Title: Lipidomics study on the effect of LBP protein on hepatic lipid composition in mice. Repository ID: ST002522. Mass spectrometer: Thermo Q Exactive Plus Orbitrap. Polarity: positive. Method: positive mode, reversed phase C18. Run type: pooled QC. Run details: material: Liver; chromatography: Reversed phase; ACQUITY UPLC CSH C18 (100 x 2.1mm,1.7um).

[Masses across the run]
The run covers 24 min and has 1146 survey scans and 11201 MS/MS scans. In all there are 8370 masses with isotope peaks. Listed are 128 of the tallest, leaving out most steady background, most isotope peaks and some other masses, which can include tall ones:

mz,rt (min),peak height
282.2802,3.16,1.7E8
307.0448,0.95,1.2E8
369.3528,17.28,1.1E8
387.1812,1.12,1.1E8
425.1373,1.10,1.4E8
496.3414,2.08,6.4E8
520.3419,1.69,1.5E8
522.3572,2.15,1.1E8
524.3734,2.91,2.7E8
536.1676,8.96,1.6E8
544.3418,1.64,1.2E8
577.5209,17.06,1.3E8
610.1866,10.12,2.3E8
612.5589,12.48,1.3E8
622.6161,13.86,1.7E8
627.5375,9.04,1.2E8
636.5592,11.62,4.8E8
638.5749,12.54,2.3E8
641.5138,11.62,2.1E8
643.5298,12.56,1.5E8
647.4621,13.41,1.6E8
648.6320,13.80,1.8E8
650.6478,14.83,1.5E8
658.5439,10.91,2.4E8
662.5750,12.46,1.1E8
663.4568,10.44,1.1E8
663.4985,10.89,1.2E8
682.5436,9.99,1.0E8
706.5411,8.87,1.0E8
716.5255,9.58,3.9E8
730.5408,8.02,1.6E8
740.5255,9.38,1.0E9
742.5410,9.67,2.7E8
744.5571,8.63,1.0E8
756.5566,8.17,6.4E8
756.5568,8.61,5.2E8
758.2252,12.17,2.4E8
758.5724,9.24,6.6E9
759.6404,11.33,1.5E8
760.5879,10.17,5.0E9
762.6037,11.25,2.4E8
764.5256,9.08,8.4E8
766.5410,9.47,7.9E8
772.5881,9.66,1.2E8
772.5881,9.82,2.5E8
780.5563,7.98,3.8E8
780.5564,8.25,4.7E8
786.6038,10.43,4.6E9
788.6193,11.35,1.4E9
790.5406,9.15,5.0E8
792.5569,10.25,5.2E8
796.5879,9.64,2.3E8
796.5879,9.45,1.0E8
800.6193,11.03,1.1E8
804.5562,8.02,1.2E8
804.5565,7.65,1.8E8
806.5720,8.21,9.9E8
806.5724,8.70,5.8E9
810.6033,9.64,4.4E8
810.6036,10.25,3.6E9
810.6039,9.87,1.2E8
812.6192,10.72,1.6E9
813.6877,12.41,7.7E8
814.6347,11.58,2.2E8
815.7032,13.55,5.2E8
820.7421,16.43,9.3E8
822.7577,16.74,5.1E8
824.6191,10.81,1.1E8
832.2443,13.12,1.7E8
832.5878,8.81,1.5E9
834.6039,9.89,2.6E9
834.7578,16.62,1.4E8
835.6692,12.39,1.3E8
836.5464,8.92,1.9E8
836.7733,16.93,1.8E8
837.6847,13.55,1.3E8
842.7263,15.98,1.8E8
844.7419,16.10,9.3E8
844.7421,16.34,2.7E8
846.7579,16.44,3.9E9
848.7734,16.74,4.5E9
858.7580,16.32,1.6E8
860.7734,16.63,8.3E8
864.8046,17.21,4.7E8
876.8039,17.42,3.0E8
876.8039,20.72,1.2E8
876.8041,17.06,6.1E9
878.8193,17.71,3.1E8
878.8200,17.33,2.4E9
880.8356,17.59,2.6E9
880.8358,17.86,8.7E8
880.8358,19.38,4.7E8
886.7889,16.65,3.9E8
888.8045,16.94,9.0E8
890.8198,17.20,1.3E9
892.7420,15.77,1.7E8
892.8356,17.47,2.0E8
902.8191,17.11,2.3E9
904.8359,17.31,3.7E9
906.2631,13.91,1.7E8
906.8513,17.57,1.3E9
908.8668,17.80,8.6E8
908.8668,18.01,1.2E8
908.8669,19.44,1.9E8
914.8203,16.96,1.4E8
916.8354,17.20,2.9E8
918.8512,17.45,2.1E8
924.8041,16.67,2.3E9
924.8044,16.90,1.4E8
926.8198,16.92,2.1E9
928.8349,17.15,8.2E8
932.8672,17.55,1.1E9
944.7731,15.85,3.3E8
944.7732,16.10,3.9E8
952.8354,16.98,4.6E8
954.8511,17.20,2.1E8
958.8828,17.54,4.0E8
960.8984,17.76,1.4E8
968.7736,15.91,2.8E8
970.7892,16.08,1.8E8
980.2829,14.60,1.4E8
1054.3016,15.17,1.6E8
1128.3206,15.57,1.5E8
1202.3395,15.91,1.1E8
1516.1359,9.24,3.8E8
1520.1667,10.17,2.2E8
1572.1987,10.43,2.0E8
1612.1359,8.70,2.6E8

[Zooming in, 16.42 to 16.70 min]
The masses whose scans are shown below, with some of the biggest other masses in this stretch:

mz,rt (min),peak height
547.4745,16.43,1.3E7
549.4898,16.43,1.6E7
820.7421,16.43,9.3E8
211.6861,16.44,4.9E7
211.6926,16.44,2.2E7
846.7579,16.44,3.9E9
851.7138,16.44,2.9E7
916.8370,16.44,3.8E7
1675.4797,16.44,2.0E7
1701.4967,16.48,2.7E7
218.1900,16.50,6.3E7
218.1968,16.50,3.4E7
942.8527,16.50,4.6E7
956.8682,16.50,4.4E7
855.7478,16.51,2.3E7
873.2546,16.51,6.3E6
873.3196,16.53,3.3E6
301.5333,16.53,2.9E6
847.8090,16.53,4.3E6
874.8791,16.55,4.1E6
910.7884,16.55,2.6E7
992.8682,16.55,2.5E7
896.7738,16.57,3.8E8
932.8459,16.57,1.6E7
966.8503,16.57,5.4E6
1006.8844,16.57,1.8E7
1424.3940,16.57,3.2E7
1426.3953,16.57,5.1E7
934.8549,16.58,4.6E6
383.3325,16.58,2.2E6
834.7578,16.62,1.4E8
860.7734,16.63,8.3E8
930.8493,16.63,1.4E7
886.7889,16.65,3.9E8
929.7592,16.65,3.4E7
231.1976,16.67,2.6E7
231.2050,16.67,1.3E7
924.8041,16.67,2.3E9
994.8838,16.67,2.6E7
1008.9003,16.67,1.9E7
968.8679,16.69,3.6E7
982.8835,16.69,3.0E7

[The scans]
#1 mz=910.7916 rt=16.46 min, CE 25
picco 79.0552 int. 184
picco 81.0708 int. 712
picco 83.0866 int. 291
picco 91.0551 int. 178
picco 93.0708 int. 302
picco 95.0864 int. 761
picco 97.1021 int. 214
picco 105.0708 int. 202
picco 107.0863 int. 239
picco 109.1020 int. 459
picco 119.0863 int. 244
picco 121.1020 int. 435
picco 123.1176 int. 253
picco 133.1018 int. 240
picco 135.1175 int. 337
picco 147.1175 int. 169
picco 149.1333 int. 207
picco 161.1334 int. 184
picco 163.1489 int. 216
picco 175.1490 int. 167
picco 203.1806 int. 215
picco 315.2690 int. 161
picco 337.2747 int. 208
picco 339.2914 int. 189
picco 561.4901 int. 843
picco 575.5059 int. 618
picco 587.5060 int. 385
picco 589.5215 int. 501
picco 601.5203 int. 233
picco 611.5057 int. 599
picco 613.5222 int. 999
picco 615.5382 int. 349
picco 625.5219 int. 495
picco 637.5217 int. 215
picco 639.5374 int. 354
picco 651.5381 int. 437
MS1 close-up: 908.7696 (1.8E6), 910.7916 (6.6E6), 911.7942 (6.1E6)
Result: triacylglycerol; TG 55:6; C58H100O6; [M+NH4]+.
Peak assignments:
- 79.0552 C6H7+
- 81.0708 C6H9+
- 83.0866 C6H11+
- 91.0551 C7H7+
- 93.0708 C7H9+
- 95.0864 C7H11+
- 97.1021 C7H13+
- 105.0708 C8H9+
- 107.0863 C8H11+
- 109.1020 C8H13+
- 119.0863 C9H11+
- 121.1020 C9H13+
- 123.1176 C9H15+
- 133.1018 C10H13+
- 135.1175 C10H15+
- 147.1175 C11H15+
- 149.1333 C11H17+
- 161.1334 C12H17+
- 163.1489 C12H19+
- 175.1490 C13H19+
- 203.1806 C15H23+
- 339.2914 C21H39O3+
- 561.4901 C36H65O4+
- 575.5059 C37H67O4+
- 587.5060 C38H67O4+
- 589.5215 C38H69O4+
- 611.5057 C40H67O4+
- 613.5222 C40H69O4+
- 615.5382 C40H71O4+
- 625.5219 C41H69O4+
- 637.5217 C42H69O4+
- 639.5374 C42H71O4+
- 651.5381 C43H71O4+

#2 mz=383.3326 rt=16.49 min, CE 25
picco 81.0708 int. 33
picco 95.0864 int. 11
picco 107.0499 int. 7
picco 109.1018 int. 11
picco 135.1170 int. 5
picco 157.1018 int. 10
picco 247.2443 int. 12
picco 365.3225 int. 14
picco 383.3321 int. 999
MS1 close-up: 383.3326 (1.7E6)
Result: Composition C27H43O+; not identified further. Class: Steroids and steroid derivatives.
Peak assignments:
- 81.0708 C6H9+
- 95.0864 C7H11+
- 107.0499 C7H7O+
- 109.1018 C8H13+
- 135.1170 C10H15+
- 157.1018 C12H13+
- 247.2443 C18H31+
- 365.3225 C27H41+ loss of H2O
- 383.3321 C27H43O+ (precursor)

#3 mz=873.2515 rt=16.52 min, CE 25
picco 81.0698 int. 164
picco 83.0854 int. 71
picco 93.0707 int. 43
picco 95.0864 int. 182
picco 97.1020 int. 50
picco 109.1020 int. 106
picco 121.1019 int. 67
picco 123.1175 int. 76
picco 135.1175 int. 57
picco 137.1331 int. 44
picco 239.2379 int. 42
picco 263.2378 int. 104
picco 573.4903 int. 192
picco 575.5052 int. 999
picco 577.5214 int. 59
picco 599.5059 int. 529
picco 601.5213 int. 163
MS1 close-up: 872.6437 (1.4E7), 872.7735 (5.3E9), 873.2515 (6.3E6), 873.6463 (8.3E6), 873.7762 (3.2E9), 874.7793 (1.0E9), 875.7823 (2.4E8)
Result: By mass alone: 135.1175 C10H15+, 123.1175 C9H15+, 121.1019 C9H13+, 109.1020 C8H13+, 95.0864 C7H11+, 81.0698 C6H9+. Formula: undetermined. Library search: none. The spectrum may be mixed.

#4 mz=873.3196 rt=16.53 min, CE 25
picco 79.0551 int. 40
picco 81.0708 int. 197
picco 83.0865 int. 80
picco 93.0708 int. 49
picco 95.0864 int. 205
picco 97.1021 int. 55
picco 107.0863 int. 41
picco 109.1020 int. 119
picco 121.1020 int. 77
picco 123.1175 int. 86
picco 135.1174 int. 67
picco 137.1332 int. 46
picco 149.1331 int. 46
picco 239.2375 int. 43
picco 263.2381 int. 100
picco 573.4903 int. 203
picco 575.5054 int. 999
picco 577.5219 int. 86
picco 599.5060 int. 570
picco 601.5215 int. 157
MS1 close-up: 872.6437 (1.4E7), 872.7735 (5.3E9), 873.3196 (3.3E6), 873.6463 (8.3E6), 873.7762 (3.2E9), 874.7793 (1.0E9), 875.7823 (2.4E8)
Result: By mass alone: 135.1174 C10H15+, 123.1175 C9H15+, 121.1020 C9H13+, 109.1020 C8H13+, 97.1021 C7H13+, 95.0864 C7H11+, 83.0865 C6H11+, 81.0708 C6H9+. Formula: undetermined. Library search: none. The spectrum may be mixed.

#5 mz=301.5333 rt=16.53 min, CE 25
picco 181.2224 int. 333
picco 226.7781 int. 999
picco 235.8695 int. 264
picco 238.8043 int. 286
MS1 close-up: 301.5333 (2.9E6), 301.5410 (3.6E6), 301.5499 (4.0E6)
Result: Likely inorganic or metal-containing ion. The spectrum may be mixed.

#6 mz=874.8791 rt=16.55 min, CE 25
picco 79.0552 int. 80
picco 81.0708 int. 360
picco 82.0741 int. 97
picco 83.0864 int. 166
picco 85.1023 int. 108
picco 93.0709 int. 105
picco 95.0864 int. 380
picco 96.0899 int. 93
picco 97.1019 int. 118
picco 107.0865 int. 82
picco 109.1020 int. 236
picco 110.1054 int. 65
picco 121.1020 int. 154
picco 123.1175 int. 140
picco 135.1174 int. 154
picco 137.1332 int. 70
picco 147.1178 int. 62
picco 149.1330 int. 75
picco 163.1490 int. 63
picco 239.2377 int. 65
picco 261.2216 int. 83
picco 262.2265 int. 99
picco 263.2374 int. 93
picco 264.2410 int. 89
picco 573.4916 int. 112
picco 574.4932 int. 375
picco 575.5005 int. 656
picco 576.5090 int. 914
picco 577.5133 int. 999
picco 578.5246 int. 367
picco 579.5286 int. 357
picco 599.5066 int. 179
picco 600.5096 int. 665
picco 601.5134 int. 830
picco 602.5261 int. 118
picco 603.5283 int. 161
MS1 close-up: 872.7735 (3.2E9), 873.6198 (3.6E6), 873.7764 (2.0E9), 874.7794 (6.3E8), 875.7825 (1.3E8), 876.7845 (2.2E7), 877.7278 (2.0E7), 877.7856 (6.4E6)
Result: By mass alone: 163.1490 C12H19+, 149.1330 C11H17+, 147.1178 C11H15+, 137.1332 C10H17+, 135.1174 C10H15+, 123.1175 C9H15+, 121.1020 C9H13+, 109.1020 C8H13+, 107.0865 C8H11+, 97.1019 C7H13+, 95.0864 C7H11+, 93.0709 C7H9+, 85.1023 C6H13+, 83.0864 C6H11+, 81.0708 C6H9+, 79.0552 C6H7+. Formula: undetermined. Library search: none. The spectrum may be mixed.

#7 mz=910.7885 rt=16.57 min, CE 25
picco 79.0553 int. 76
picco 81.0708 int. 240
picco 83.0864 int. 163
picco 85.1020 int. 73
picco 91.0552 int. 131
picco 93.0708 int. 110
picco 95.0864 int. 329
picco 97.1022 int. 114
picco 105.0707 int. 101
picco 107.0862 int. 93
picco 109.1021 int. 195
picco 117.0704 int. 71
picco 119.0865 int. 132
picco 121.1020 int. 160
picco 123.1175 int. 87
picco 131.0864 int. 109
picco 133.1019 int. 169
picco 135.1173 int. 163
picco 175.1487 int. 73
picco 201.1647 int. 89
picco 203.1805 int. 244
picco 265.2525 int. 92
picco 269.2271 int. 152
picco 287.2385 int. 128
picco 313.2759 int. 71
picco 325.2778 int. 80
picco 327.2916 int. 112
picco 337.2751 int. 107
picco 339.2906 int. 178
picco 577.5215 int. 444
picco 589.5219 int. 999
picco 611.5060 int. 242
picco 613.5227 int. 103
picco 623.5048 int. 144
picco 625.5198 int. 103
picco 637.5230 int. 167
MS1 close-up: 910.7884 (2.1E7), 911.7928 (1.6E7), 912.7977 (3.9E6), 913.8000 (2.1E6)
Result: triacylglycerol; TG 55:6; C58H100O6; [M+NH4]+.
Peak assignments:
- 79.0553 C6H7+
- 81.0708 C6H9+
- 83.0864 C6H11+
- 85.1020 C6H13+
- 91.0552 C7H7+
- 93.0708 C7H9+
- 95.0864 C7H11+
- 97.1022 C7H13+
- 105.0707 C8H9+
- 107.0862 C8H11+
- 109.1021 C8H13+
- 117.0704 C9H9+
- 119.0865 C9H11+
- 121.1020 C9H13+
- 123.1175 C9H15+
- 131.0864 C10H11+
- 133.1019 C10H13+
- 135.1173 C10H15+
- 175.1487 C13H19+
- 201.1647 C15H21+
- 203.1805 C15H23+
- 287.2385 C20H31O+
- 313.2759 C19H37O3+
- 325.2778 C20H37O3+
- 327.2916 C20H39O3+
- 337.2751 C21H37O3+
- 339.2906 C21H39O3+
- 577.5215 C37H69O4+
- 589.5219 C38H69O4+
- 611.5060 C40H67O4+
- 613.5227 C40H69O4+
- 637.5230 C42H69O4+

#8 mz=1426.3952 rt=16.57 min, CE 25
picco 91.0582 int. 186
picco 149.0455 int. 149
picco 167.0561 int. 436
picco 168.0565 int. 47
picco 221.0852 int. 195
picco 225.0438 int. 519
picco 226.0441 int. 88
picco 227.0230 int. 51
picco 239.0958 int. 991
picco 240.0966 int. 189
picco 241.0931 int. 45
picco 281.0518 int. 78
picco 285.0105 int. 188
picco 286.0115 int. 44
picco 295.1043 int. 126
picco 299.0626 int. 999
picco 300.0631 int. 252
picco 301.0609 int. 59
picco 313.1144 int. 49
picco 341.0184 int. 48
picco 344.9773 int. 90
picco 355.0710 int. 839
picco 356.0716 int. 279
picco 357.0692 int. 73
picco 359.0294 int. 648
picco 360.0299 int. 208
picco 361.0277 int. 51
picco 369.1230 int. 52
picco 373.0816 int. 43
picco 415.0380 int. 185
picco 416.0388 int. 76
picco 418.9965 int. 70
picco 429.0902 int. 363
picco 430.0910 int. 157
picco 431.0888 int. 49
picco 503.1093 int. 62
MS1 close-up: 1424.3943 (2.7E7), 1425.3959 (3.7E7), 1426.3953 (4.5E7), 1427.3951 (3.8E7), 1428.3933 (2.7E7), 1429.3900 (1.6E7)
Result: Likely siloxane background ion.

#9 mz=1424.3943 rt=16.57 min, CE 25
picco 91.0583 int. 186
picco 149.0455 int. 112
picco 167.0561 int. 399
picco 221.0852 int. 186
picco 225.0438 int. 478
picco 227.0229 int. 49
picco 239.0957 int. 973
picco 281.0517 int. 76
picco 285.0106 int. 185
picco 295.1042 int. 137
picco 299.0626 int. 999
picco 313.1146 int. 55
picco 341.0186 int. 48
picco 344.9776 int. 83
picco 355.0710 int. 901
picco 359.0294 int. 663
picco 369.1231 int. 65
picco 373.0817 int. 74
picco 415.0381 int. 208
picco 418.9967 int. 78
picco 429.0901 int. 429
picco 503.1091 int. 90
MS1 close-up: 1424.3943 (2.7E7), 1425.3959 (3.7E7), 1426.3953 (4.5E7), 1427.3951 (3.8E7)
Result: Likely siloxane background ion.

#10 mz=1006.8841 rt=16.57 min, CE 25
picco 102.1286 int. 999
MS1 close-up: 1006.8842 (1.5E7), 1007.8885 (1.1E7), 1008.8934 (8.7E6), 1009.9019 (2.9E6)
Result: Ion formula probably C65H116NO6+. Class: Glycerolipids.

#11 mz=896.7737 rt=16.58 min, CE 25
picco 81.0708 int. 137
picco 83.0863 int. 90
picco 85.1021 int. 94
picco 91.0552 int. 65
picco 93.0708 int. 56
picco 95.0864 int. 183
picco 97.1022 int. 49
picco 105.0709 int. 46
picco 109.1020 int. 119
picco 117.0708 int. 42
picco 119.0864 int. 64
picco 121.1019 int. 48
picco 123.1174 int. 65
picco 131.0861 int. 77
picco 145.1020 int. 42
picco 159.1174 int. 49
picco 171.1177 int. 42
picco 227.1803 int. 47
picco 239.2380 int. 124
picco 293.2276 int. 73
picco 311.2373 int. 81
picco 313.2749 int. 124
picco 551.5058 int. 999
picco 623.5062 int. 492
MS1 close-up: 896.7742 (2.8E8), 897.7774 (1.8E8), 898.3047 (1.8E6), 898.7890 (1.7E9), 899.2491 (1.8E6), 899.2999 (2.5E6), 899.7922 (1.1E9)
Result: triacylglycerol; TG 54:6; C57H98O6; [M+NH4]+. Sum composition; the individual chains are not resolved.
Peak assignments:
- 81.0708 C6H9+
- 83.0863 C6H11+
- 85.1021 C6H13+
- 91.0552 C7H7+
- 93.0708 C7H9+
- 95.0864 C7H11+
- 97.1022 C7H13+
- 105.0709 C8H9+
- 109.1020 C8H13+
- 117.0708 C9H9+
- 119.0864 C9H11+
- 121.1019 C9H13+
- 123.1174 C9H15+
- 131.0861 C10H11+
- 145.1020 C11H13+
- 159.1174 C12H15+
- 171.1177 C13H15+
- 227.1803 C17H23+
- 239.2380 C16H31O+
- 293.2276 C22H29+
- 313.2749 C19H37O3+
- 551.5058 C35H67O4+
- 623.5062 C41H67O4+

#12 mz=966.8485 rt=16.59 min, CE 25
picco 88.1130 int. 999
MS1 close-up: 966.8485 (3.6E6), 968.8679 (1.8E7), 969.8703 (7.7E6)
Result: Ion formula probably C60H113NNaO6+. Another ion of the same compound would help confirm this.
Peak assignments:
- 88.1130 C5H14N+

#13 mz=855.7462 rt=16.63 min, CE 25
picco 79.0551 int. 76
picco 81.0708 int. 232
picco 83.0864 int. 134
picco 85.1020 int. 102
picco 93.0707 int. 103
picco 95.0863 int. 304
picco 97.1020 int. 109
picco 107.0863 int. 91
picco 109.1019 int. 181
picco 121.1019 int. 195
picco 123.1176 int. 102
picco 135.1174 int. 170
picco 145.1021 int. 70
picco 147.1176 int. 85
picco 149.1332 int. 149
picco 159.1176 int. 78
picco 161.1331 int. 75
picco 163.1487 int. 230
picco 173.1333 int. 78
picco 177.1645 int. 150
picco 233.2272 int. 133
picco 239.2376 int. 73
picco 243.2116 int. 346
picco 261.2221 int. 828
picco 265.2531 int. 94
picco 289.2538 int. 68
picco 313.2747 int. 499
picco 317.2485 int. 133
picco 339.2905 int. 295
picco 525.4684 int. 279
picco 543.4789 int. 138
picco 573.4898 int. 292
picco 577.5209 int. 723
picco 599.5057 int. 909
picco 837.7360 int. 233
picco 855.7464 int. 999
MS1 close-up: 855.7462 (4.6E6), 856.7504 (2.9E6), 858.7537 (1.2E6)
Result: C55H99O6+; most likely C55H98O6 as [M+H]+. No structure assigned. Class: Glycerolipids.
Peak assignments:
- 79.0551 C6H7+
- 81.0708 C6H9+
- 83.0864 C6H11+
- 85.1020 C6H13+
- 93.0707 C7H9+
- 95.0863 C7H11+
- 97.1020 C7H13+
- 107.0863 C8H11+
- 109.1019 C8H13+
- 121.1019 C9H13+
- 123.1176 C9H15+
- 135.1174 C10H15+
- 145.1021 C11H13+
- 147.1176 C11H15+
- 149.1332 C11H17+
- 159.1176 C12H15+
- 161.1331 C12H17+
- 163.1487 C12H19+
- 173.1333 C13H17+
- 177.1645 C13H21+
- 243.2116 C18H27+
- 289.2538 C20H33O+
- 573.4898 C37H65O4+
- 599.5057 C39H67O4+
- 837.7360 C55H97O5+ loss of H2O
- 855.7464 C55H99O6+ (precursor)

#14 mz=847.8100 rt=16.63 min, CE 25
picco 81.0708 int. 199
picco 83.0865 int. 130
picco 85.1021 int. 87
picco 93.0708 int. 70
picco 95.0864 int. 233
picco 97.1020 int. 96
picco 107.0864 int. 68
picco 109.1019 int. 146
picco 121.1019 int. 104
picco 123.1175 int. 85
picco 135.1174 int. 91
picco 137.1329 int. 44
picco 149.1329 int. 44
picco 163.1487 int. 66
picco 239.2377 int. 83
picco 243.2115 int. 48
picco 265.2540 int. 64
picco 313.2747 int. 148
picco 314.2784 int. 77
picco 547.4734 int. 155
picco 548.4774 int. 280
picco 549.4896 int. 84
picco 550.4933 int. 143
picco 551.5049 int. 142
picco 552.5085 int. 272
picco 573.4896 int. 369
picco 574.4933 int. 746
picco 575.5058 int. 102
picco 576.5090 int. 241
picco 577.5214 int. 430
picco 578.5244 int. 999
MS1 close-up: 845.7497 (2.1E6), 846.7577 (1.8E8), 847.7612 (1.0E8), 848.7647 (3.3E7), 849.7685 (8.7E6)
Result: By mass alone: 135.1174 C10H15+, 123.1175 C9H15+, 121.1019 C9H13+, 109.1019 C8H13+, 107.0864 C8H11+, 97.1020 C7H13+, 95.0864 C7H11+, 93.0708 C7H9+, 85.1021 C6H13+, 83.0865 C6H11+, 81.0708 C6H9+. Formula: undetermined. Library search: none. The spectrum may be mixed.

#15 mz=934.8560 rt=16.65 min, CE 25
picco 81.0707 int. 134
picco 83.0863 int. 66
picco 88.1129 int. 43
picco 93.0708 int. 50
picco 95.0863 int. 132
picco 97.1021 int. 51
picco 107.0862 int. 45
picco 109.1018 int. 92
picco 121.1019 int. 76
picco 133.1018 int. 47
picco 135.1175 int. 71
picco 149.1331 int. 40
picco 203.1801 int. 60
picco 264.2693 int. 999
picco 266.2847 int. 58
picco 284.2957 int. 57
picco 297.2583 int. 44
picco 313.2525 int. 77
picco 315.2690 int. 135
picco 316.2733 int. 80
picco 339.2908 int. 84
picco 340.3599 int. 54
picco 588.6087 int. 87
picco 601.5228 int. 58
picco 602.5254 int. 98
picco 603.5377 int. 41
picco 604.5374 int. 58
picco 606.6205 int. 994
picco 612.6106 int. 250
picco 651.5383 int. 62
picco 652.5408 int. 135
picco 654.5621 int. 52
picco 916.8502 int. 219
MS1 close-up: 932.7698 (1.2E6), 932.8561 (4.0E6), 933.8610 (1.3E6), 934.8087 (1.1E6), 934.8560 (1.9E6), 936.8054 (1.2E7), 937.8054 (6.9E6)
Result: Losses from the precursor: H2O to 916.8502. By mass alone: 135.1175 C10H15+, 121.1019 C9H13+, 109.1018 C8H13+, 97.1021 C7H13+, 95.0863 C7H11+, 83.0863 C6H11+, 81.0707 C6H9+. Formula: undetermined. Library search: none.

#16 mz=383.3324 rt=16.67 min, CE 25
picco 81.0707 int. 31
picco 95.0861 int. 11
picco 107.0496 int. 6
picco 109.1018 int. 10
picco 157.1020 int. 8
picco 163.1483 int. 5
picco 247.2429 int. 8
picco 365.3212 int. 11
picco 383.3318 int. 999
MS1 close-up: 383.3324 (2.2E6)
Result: Tentatively 3,5-cholestadien-7-one, CC(C)CCCC(C)C1CCC2C3C(=O)C=C4C=CCCC4(C)C3CCC12C (C27H42O, [M+H]+). Class: Steroids and steroid derivatives.
Chance of each structure:
- 51% 3,5-cholestadien-7-one, CC(C)CCCC(C)C1CCC2C3C(=O)C=C4C=CCCC4(C)C3CCC12C as [M+H]+
- 13% CC(C)CCCC(C)C1CCC2C3=CC=C4CC(=O)CCC4(C)C3CCC21C as [M+H]+
- 4% 7-Oxocholesterol, CC(C)CCCC(C)C1CCC2C3C(=O)C=C4CC(O)CCC4(C)C3CCC12C as [M+H-H2O]+
- 4% CC(C)CCCC(C)C1CCC2C3C(C=O)=C4C=CCCC4(C)C3CCC12C as [M+H]+
- 28% not listed
Peak assignments:
- 81.0707 C6H9+
- 95.0861 C7H11+
- 107.0496 C7H7O+
- 109.1018 C8H13+
- 157.1020 C12H13+
- 247.2429 C18H31+
- 383.3318 C27H43O+ (precursor)

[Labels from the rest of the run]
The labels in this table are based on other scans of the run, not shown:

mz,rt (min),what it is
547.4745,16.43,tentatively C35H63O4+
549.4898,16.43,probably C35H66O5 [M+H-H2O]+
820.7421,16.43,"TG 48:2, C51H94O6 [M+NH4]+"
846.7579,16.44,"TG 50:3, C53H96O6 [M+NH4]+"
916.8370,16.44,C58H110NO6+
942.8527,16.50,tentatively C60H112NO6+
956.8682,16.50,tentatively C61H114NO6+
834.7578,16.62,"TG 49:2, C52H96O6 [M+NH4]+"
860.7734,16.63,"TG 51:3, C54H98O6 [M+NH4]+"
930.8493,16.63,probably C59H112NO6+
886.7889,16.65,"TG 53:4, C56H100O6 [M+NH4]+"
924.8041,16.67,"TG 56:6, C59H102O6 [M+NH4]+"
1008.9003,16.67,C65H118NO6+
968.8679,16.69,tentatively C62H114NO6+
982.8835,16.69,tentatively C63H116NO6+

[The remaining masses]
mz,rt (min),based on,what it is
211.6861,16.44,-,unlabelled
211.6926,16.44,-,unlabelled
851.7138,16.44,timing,probably [M+Na]+ of the molecule that gives 846.7579 (TG 50:3)
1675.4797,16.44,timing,probably [2M+NH4]+ of the molecule that gives 846.7579 (TG 50:3)
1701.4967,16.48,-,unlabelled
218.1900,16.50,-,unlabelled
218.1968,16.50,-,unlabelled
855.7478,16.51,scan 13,probably C55H98O6 [M+H]+
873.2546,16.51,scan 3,unlabelled
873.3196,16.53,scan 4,unlabelled
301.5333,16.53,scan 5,probably an inorganic or metal-containing ion
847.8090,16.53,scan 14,unlabelled
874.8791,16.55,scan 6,unlabelled
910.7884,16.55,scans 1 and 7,"TG 55:6, C58H100O6 [M+NH4]+"
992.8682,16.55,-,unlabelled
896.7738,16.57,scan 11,"TG 54:6, C57H98O6 [M+NH4]+"
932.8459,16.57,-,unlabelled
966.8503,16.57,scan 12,tentatively C60H113NNaO6+
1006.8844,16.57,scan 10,tentatively C65H116NO6+
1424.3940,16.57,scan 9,probably a siloxane background ion
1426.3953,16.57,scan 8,probably a siloxane background ion
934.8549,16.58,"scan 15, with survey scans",probably an isotope peak of 932.8459
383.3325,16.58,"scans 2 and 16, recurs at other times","tentatively 3,5-cholestadien-7-one, C27H42O [M+H]+ (perhaps background, or a peak's tail)"
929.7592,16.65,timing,probably [M+Na]+ of the molecule that gives 924.8041 (TG 56:6)
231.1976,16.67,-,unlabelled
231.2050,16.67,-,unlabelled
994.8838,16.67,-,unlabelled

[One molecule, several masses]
- At 16.44 min, 3 masses probably come from one molecule, TG 50:3 (C53H96O6): 846.7579 [M+NH4]+, 851.7138 [M+Na]+ and 1675.4797 [2M+NH4]+.
- At 16.67 min, 2 masses probably come from one molecule, TG 56:6 (C59H102O6): 924.8041 [M+NH4]+ and 929.7592 [M+Na]+.